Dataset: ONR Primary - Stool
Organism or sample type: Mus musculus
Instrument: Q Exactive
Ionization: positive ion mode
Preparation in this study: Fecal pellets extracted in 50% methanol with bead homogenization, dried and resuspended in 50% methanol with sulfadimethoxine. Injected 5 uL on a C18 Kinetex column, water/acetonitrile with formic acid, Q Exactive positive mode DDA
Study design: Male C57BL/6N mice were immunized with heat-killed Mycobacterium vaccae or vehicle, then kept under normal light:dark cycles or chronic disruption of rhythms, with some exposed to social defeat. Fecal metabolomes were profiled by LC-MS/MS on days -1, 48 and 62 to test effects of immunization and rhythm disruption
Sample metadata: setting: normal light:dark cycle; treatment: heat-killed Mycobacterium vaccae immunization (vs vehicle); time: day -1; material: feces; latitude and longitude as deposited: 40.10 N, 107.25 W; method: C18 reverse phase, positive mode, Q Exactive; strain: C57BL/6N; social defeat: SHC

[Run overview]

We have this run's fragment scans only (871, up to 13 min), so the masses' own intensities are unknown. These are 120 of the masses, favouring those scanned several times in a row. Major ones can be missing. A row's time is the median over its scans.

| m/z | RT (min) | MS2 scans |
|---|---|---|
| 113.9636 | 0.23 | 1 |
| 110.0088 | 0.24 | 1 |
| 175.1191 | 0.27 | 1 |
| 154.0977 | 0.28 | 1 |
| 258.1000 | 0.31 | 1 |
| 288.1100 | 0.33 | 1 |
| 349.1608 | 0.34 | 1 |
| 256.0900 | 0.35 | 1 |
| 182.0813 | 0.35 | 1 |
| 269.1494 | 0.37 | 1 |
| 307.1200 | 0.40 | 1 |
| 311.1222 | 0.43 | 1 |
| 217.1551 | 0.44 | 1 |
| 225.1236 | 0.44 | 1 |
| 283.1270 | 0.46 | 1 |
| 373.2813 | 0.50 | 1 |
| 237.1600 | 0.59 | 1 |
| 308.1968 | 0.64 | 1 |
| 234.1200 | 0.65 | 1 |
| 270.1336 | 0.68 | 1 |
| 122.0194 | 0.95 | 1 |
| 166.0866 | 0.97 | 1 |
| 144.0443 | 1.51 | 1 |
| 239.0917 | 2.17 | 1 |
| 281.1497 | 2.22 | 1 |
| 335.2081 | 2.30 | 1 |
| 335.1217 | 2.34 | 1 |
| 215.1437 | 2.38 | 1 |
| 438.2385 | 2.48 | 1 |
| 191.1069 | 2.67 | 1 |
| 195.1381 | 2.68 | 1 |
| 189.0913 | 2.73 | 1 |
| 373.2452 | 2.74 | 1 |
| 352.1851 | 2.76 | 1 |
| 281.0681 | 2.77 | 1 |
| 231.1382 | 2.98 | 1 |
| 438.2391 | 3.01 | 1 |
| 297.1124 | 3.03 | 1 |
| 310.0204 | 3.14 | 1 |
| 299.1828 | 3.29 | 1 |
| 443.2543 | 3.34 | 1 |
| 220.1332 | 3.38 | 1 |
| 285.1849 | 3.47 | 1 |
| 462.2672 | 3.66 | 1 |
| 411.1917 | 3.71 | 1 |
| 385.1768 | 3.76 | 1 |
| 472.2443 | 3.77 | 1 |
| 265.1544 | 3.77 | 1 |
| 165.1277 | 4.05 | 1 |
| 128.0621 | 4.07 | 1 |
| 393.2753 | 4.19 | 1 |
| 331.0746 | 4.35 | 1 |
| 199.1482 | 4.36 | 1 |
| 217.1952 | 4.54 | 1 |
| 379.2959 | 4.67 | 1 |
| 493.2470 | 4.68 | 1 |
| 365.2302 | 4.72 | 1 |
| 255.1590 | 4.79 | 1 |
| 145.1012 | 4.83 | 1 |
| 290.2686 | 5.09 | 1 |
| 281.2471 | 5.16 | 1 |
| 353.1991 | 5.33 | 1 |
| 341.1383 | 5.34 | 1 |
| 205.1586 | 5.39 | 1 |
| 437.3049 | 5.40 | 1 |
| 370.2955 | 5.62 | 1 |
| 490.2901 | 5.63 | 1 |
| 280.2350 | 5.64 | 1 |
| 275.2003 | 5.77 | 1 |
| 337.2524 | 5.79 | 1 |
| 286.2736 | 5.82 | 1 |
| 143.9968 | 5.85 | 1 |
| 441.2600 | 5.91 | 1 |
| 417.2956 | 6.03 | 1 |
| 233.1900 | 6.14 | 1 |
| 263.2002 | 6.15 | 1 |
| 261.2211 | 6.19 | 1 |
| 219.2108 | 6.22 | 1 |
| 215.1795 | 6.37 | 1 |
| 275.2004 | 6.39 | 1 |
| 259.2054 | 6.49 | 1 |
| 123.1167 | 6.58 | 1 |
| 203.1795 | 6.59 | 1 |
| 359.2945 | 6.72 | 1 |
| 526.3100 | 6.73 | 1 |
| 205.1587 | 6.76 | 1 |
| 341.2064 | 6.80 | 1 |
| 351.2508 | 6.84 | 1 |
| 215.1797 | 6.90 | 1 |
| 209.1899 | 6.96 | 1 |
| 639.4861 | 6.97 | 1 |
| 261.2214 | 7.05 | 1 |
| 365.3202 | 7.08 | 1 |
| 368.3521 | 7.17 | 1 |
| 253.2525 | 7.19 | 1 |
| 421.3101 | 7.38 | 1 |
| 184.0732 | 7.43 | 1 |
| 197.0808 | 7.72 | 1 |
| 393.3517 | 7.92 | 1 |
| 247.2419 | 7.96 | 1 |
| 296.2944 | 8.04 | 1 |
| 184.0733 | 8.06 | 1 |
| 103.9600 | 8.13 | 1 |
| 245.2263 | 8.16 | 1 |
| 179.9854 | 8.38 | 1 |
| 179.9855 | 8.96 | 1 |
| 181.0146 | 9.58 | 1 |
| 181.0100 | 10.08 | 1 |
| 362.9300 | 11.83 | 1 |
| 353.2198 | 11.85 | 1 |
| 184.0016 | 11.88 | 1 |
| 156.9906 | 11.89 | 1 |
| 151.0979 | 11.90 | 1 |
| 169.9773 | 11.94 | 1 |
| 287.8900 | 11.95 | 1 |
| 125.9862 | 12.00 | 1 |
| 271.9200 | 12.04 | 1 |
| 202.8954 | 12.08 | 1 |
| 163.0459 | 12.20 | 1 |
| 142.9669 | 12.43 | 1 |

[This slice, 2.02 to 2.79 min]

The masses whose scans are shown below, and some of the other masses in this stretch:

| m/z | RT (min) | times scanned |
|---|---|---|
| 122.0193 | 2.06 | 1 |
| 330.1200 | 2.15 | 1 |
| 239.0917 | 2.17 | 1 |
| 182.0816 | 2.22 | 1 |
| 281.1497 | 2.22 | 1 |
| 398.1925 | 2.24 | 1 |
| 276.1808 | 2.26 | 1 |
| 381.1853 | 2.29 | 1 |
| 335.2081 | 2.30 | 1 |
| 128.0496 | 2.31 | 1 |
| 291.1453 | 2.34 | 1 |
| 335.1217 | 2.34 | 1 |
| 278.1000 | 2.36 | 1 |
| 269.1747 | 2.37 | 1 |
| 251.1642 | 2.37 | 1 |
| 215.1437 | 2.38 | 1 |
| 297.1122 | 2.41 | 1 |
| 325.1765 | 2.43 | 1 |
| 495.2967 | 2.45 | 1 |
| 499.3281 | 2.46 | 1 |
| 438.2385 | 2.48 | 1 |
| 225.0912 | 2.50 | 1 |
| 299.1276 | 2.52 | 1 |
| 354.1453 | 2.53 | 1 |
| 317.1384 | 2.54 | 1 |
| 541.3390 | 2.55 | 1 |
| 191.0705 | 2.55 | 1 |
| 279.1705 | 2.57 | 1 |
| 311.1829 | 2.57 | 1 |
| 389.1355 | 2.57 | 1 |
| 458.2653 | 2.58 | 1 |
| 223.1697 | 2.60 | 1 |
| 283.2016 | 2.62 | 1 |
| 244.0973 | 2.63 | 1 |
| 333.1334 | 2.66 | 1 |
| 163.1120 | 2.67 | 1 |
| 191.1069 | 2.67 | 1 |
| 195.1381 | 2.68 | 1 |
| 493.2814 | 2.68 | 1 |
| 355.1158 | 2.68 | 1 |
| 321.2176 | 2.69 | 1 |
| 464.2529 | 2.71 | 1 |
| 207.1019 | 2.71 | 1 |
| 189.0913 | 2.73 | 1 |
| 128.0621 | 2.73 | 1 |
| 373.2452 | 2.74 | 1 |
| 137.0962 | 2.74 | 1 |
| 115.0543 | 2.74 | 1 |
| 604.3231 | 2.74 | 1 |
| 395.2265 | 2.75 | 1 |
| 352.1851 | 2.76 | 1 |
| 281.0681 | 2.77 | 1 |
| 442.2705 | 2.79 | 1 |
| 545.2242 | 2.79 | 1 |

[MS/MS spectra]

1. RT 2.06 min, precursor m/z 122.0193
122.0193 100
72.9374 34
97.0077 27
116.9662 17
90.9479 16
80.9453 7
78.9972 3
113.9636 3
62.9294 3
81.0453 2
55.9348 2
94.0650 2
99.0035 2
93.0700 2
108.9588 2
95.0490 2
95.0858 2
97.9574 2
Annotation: No formula scored well. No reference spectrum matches.

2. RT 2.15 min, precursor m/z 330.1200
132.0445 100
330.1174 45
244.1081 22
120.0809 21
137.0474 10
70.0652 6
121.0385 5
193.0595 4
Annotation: Small ions: 120.0809 C8H10N+, 70.0652 C4H8N+. Commonly read as 120.0809 (phenylalanine immonium), though other structures fit. No formula scored well. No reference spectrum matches.

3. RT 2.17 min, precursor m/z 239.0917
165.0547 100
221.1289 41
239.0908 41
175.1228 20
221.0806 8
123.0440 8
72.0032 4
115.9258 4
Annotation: Ion formula probably C12H15O5+. The call may need more than this one scan. Confidence 0.80.
Peak formulas, by exact mass: 239.0908 C12H15O5+ (precursor); 221.0806 C12H13O4+ (H2O lost); 165.0547 C9H9O3+ (C3H6O2 lost); 123.0440 C7H7O2+

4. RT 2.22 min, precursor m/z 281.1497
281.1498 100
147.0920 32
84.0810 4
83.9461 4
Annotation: Ion formula probably C14H21N2O4+. This scan alone may not settle the call. Confidence 0.74.
Peak formulas, by exact mass: 281.1498 C14H21N2O4+ (precursor); 147.0920 C9H11N2+; 84.0810 C5H10N+

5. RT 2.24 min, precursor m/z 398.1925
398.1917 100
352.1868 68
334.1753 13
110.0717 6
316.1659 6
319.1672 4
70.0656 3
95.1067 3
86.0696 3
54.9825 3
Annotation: Ion formula probably C18H28N3O7+. Confidence 0.64.
Peak formulas, by exact mass: 398.1917 C18H28N3O7+ (precursor); 352.1868 C17H26N3O5+ (CH2O2 lost); 334.1753 C17H24N3O4+ (CH2O2 + H2O lost); 319.1672 C17H23N2O4+ (CH5NO3 lost); 316.1659 C17H22N3O3+; 110.0717 C5H8N3+; 70.0656 C4H8N+

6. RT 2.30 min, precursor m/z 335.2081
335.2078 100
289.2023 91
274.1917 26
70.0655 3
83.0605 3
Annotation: Precursor loses CH2O2 to 289.2023. Tentative formulas, best first: C17H27N4O3+ 0.81; C16H31O7+ 0.18. If right, neutral C17H26N4O3, [M+H]+. Assuming C17H27N4O3+: assigned product ions: 289.2023 C16H25N4O+, 274.1917 C16H24N3O+. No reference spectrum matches.

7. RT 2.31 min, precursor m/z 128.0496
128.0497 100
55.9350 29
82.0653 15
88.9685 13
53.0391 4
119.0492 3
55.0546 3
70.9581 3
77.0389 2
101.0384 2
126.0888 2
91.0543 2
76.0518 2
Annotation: Ion formula C9H6N+; adduct and structure open. This ion alone may not settle the call.

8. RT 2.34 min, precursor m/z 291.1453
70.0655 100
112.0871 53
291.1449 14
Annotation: Ion formula probably C14H19N4O3+. This scan alone may not settle the call. Confidence 0.70.
Peak formulas, by exact mass: 291.1449 C14H19N4O3+ (precursor); 112.0871 C5H10N3+; 70.0655 C4H8N+

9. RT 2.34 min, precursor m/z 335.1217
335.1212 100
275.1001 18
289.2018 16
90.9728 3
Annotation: Ion formula C14H20N2NaO6+; adduct and structure open. This ion alone may not settle the call.

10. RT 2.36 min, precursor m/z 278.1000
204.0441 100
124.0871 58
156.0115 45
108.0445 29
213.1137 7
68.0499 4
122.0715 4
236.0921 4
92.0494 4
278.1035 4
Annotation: Small ions: 124.0871 C6H10N3+, 108.0445 C6H6NO+. No formula scored well. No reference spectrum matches.

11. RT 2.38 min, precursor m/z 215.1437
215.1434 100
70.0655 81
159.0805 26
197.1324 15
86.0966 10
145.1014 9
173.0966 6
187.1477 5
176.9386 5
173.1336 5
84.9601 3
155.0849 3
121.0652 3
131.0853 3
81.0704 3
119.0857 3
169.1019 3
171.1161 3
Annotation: Precursor loses H2O to 197.1324, C4H8 to 159.0805. Small ions: 145.1014 C11H13+. No formula scored well. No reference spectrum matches.

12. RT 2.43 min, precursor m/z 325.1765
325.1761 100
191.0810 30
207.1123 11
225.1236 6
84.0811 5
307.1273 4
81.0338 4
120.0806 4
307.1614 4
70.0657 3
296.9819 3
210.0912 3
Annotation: Ion formula probably C16H25N2O5+. This scan alone may not settle the call. Confidence 0.76.
Peak formulas, by exact mass: 325.1761 C16H25N2O5+ (precursor); 225.1236 C11H17N2O3+; 210.0912 C14H12NO+; 207.1123 C11H15N2O2+; 191.0810 C10H11N2O2+; 120.0806 C8H10N+; 84.0811 C5H10N+; 81.0338 C5H5O+; 70.0657 C4H8N+

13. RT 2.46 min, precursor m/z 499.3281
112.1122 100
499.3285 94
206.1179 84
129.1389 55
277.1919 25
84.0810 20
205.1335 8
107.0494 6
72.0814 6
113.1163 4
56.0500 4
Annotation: Tentatively O=C(CCc1ccccc1O)NCCCNCCCCNCCCNC(=O)CCc1ccccc1O or a related isomer (C28H42N4O4, [M+H]+). Confidence 0.51. Likely class: Phenols.
Peak formulas, by exact mass: 499.3285 C28H43N4O4+ (precursor); 277.1919 C16H25N2O2+; 206.1179 C12H16NO2+; 205.1335 C12H17N2O+; 129.1389 C7H17N2+; 112.1122 C7H14N+; 107.0494 C7H7O+; 84.0810 C5H10N+; 72.0814 C4H10N+
Possible structures for C28H42N4O4 [M+H]+ (probability): O=C(CCc1ccccc1O)NCCCNCCCCNCCCNC(=O)CCc1ccccc1O 0.17; NCCCNCCCCN(CCCNC(=O)CCc1ccc(O)cc1)C(=O)CCc1ccc(O)cc1 (in silico) 0.07; O=C(CCc1ccc(O)cc1)NCCCNCCCCNCCCNC(=O)CCc1ccc(O)cc1 0.04; other 0.72

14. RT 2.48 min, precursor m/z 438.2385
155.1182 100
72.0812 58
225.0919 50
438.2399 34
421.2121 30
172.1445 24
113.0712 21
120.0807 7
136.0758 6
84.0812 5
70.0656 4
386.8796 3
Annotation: Likely Lunarine, O=C1CCC23C=CC(=O)NCCCCNCCCNC(=O)C=Cc4ccc(c2c4)OC3C1 (C25H31N3O4, [M+H]+). Confidence 0.72.
Peak formulas, by exact mass: 438.2399 C25H32N3O4+ (precursor); 421.2121 C25H29N2O4+ (NH3 lost); 225.0919 C15H13O2+; 172.1445 C8H18N3O+; 155.1182 C8H15N2O+; 136.0758 C8H10NO+; 120.0807 C8H10N+; 113.0712 C5H9N2O+; 84.0812 C5H10N+; 72.0812 C4H10N+; 70.0656 C4H8N+
Possible structures for C25H31N3O4 [M+H]+ (probability): Lunarine, O=C1CCC23C=CC(=O)NCCCCNCCCNC(=O)C=Cc4ccc(c2c4)OC3C1 0.72; O=C1CCC23C=CC(=O)NCCCNCCCCNC(=O)C=Cc4ccc(c2c4)OC3C1 0.04; other 0.24

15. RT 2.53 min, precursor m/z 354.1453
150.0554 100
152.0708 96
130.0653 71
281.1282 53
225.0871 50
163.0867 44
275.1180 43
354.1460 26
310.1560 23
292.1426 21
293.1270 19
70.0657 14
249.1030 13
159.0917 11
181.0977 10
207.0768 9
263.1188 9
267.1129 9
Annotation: Ion C19H20N3O4+, likely [M+H]+ of C19H19N3O4; structure open. Confidence 0.87.
Peak formulas, by exact mass: 354.1460 C19H20N3O4+ (precursor); 310.1560 C18H20N3O2+ (CO2 lost); 281.1282 C17H17N2O2+ (C2H3NO2 lost); 275.1180 C18H15N2O+ (CH5NO3 lost); 267.1129 C16H15N2O2+ (C3H5NO2 lost); 263.1188 C17H15N2O+ (C2H5NO3 lost); 249.1030 C16H13N2O+; 225.0871 C10H13N2O4+; 207.0768 C10H11N2O3+; 181.0977 C9H13N2O2+; 163.0867 C9H11N2O+; 159.0917 C10H11N2+; 152.0708 C8H10NO2+; 150.0554 C8H8NO2+; 130.0653 C9H8N+; 70.0657 C4H8N+
Possible structures for C19H19N3O4 [M+H]+ (probability): Cc1ncc(CO)c(C2NC(C(=O)O)Cc3c2[nH]c2ccccc32)c1O 0.46; Cc1ncc(CO)c(C=NC(Cc2c[nH]c3ccccc23)C(=O)O)c1O 0.09; O=C(O)C1=CC(=CC=NC(Cc2c[nH]c3ccccc23)C(=O)O)CCN1 0.03; other 0.42

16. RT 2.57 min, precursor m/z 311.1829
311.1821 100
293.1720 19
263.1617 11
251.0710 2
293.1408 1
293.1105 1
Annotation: Ion formula probably C15H28NaO5+. Confidence 0.78.
Peak formulas, by exact mass: 311.1821 C15H28NaO5+ (precursor); 293.1720 C15H26NaO4+ (H2O lost); 263.1617 C14H24NaO3+ (CH4O2 lost)

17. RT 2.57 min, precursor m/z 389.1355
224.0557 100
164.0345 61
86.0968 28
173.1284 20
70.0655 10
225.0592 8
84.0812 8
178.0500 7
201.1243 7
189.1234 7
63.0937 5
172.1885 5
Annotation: Ion C19H21N2O7+, likely [M+H]+ of C19H20N2O7; structure open. Confidence 0.88. Likely class: Carboxylic acids and derivatives. This scan alone may not settle the call.
Peak formulas, by exact mass: 224.0557 C10H10NO5+; 178.0500 C9H8NO3+; 164.0345 C8H6NO3+; 86.0968 C5H12N+; 84.0812 C5H10N+; 70.0655 C4H8N+

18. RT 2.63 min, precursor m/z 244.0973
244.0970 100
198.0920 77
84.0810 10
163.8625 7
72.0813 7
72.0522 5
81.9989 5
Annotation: Ion C14H14NO3+, likely [M+H]+ of C14H13NO3; structure open. Confidence 0.72.
Peak formulas, by exact mass: 244.0970 C14H14NO3+ (precursor); 198.0920 C13H12NO+ (CH2O2 lost)

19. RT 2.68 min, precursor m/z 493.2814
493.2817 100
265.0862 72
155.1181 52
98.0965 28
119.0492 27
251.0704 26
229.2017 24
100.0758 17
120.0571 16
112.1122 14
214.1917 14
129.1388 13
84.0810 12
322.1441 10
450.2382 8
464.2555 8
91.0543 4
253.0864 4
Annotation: Tentatively O=C1C2c3cc(ccc3OC2c2ccc(O)cc2)C2CC(O)=NCCCN1CCCCNCCCN2 or a related isomer (C28H36N4O4, [M+H]+). Confidence 0.51.
Peak formulas, by exact mass: 493.2817 C28H37N4O4+ (precursor); 464.2555 C27H34N3O4+ (CH3N lost); 450.2382 C26H32N3O4+ (C2H5N lost); 322.1441 C20H20NO3+; 265.0862 C17H13O3+; 253.0864 C16H13O3+; 251.0704 C16H11O3+; 229.2017 C11H25N4O+; 214.1917 C11H24N3O+; 155.1181 C8H15N2O+; 129.1388 C7H17N2+; 120.0571 C8H8O+•; 119.0492 C8H7O+; 112.1122 C7H14N+; 100.0758 C5H10NO+; 98.0965 C6H12N+; 91.0543 C7H7+; 84.0810 C5H10N+
Possible structures for C28H36N4O4 [M+H]+ (probability): O=C1C2c3cc(ccc3OC2c2ccc(O)cc2)C2CC(O)=NCCCN1CCCCNCCCN2 0.37; O=C1CC2NCCCNCCCCN(CCCN1)C(=O)C=Cc1ccc(O)c(c1)Oc1ccc2cc1 0.06; O=C1CC2NCCCCNCCCN(CCCN1)C(=O)C1c3cc2ccc3OC1c1ccc(O)cc1 0.04; O=C1CC2NCCCNCCCCN(CCCN1)C(=O)C1c3c(cccc32)OC1c1ccc(O)cc1 0.04; other 0.49

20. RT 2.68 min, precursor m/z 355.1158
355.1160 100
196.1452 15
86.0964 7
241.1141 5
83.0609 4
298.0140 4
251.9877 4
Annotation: Small ions: 86.0964 C5H12N+, 83.0609 C4H7N2+. Commonly read as 86.0964 (leucine or isoleucine immonium), though other structures fit. No formula scored well. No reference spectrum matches.

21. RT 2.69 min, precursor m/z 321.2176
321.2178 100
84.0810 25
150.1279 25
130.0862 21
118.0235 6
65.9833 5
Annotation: Ion formula probably C18H29N2O3+. Confidence 0.55.
Peak formulas, by exact mass: 321.2178 C18H29N2O3+ (precursor); 150.1279 C10H16N+; 130.0862 C6H12NO2+; 84.0810 C5H10N+

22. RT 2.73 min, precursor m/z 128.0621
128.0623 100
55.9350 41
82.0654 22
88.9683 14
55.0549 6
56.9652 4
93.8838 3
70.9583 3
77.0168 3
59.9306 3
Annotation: Reads as inorganic or metal-containing ion. This scan alone may not settle the call. Confidence 0.77.

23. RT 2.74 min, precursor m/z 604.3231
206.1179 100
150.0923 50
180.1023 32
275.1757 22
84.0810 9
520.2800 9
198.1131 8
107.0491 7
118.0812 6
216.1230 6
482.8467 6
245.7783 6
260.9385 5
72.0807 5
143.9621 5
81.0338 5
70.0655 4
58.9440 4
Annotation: Small ions: 150.0923 C9H12NO+, 84.0810 C5H10N+, 81.0338 C5H5O+, 72.0807 C4H10N+. Tentative formulas, best first: C31H46N3O9+ 0.12. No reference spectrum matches.

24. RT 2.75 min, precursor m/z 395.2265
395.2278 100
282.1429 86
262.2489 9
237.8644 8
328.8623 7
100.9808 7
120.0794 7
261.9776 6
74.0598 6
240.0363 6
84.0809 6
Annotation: Ion C17H32N4NaO5+, likely [M+Na]+ of C17H32N4O5; structure open. This scan alone may not settle the call. Confidence 0.90.
Peak formulas, by exact mass: 395.2278 C17H32N4NaO5+ (precursor); 282.1429 C11H21N3NaO4+; 120.0794 C6H11NNa+; 84.0809 C5H10N+; 74.0598 C3H8NO+

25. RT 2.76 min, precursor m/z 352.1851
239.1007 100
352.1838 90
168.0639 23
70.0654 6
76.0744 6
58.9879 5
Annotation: Ion formula probably C15H27N3NaO5+. Confidence 0.54.
Peak formulas, by exact mass: 352.1838 C15H27N3NaO5+ (precursor); 239.1007 C9H16N2NaO4+; 168.0639 C6H11NNaO3+; 70.0654 C4H8N+

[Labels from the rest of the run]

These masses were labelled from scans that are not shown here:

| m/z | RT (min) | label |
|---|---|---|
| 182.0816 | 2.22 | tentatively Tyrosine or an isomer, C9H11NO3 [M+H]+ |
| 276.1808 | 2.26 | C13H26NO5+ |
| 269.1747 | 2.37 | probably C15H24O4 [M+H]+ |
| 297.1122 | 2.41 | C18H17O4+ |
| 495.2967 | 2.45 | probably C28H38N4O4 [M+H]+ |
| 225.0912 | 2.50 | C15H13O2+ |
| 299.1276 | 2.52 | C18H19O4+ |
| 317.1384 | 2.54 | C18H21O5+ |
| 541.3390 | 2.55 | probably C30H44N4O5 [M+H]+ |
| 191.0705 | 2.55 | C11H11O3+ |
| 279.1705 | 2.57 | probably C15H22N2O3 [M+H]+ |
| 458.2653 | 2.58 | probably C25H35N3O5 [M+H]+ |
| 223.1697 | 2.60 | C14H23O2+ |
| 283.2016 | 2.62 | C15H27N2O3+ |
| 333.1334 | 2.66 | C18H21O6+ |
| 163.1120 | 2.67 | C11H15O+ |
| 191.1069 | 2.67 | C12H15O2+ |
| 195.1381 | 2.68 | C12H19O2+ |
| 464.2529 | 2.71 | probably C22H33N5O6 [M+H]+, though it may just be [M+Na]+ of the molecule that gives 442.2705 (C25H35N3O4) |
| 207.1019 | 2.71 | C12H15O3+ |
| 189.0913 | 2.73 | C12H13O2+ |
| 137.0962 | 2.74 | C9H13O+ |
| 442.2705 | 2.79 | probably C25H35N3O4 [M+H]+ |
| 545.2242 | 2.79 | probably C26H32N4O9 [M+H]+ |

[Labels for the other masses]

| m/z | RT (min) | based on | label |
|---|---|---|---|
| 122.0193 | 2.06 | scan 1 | not assigned |
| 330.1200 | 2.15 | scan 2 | not assigned |
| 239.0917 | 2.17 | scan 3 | tentatively C12H15O5+ |
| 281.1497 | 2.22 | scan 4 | tentatively C14H21N2O4+ |
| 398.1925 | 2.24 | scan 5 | tentatively C18H28N3O7+ |
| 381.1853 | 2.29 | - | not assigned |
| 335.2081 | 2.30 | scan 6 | not assigned |
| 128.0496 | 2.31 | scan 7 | probably C9H6N+ |
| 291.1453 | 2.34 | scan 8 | tentatively C14H19N4O3+ |
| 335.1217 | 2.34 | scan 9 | probably C14H20N2NaO6+ |
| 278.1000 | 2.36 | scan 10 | not assigned |
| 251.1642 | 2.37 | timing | probably [M+H-H2O]+ of the molecule that gives 269.1747 (C15H24O4) |
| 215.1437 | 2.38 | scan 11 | not assigned |
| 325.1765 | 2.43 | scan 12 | tentatively C16H25N2O5+ |
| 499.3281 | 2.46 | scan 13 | tentatively O=C(CCc1ccccc1O)NCCCNCCCCNCCCNC(=O)CCc1ccccc1O or an isomer, C28H42N4O4 [M+H]+ |
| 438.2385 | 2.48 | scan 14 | likely Lunarine, C25H31N3O4 [M+H]+ |
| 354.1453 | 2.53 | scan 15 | probably C19H19N3O4 [M+H]+ |
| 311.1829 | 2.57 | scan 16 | tentatively C15H28NaO5+ |
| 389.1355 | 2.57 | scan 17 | probably C19H20N2O7 [M+H]+ |
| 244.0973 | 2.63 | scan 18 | probably C14H13NO3 [M+H]+ |
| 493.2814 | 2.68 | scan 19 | tentatively O=C1C2c3cc(ccc3OC2c2ccc(O)cc2)C2CC(O)=NCCCN1CCCCNCCCN2 or an isomer, C28H36N4O4 [M+H]+ |
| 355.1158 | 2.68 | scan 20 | not assigned |
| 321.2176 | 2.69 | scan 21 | tentatively C18H29N2O3+ |
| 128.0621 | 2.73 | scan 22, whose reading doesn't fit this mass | not assigned |
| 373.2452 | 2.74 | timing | probably [M+H]+ of the molecule that gives 395.2265 (C17H32N4O5) |
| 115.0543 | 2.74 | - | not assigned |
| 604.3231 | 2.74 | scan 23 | not assigned |
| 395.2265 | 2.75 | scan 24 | probably C17H32N4O5 [M+Na]+ |
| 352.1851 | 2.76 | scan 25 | tentatively C15H27N3NaO5+ |
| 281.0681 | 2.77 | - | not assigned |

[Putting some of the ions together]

- At 2.37 min, 2 masses probably come from one molecule, C15H24O4: 269.1747 [M+H]+ and 251.1642 [M+H-H2O]+.
- At 2.75 min, 2 masses probably come from one molecule, C17H32N4O5: 395.2265 [M+Na]+ and 373.2452 [M+H]+.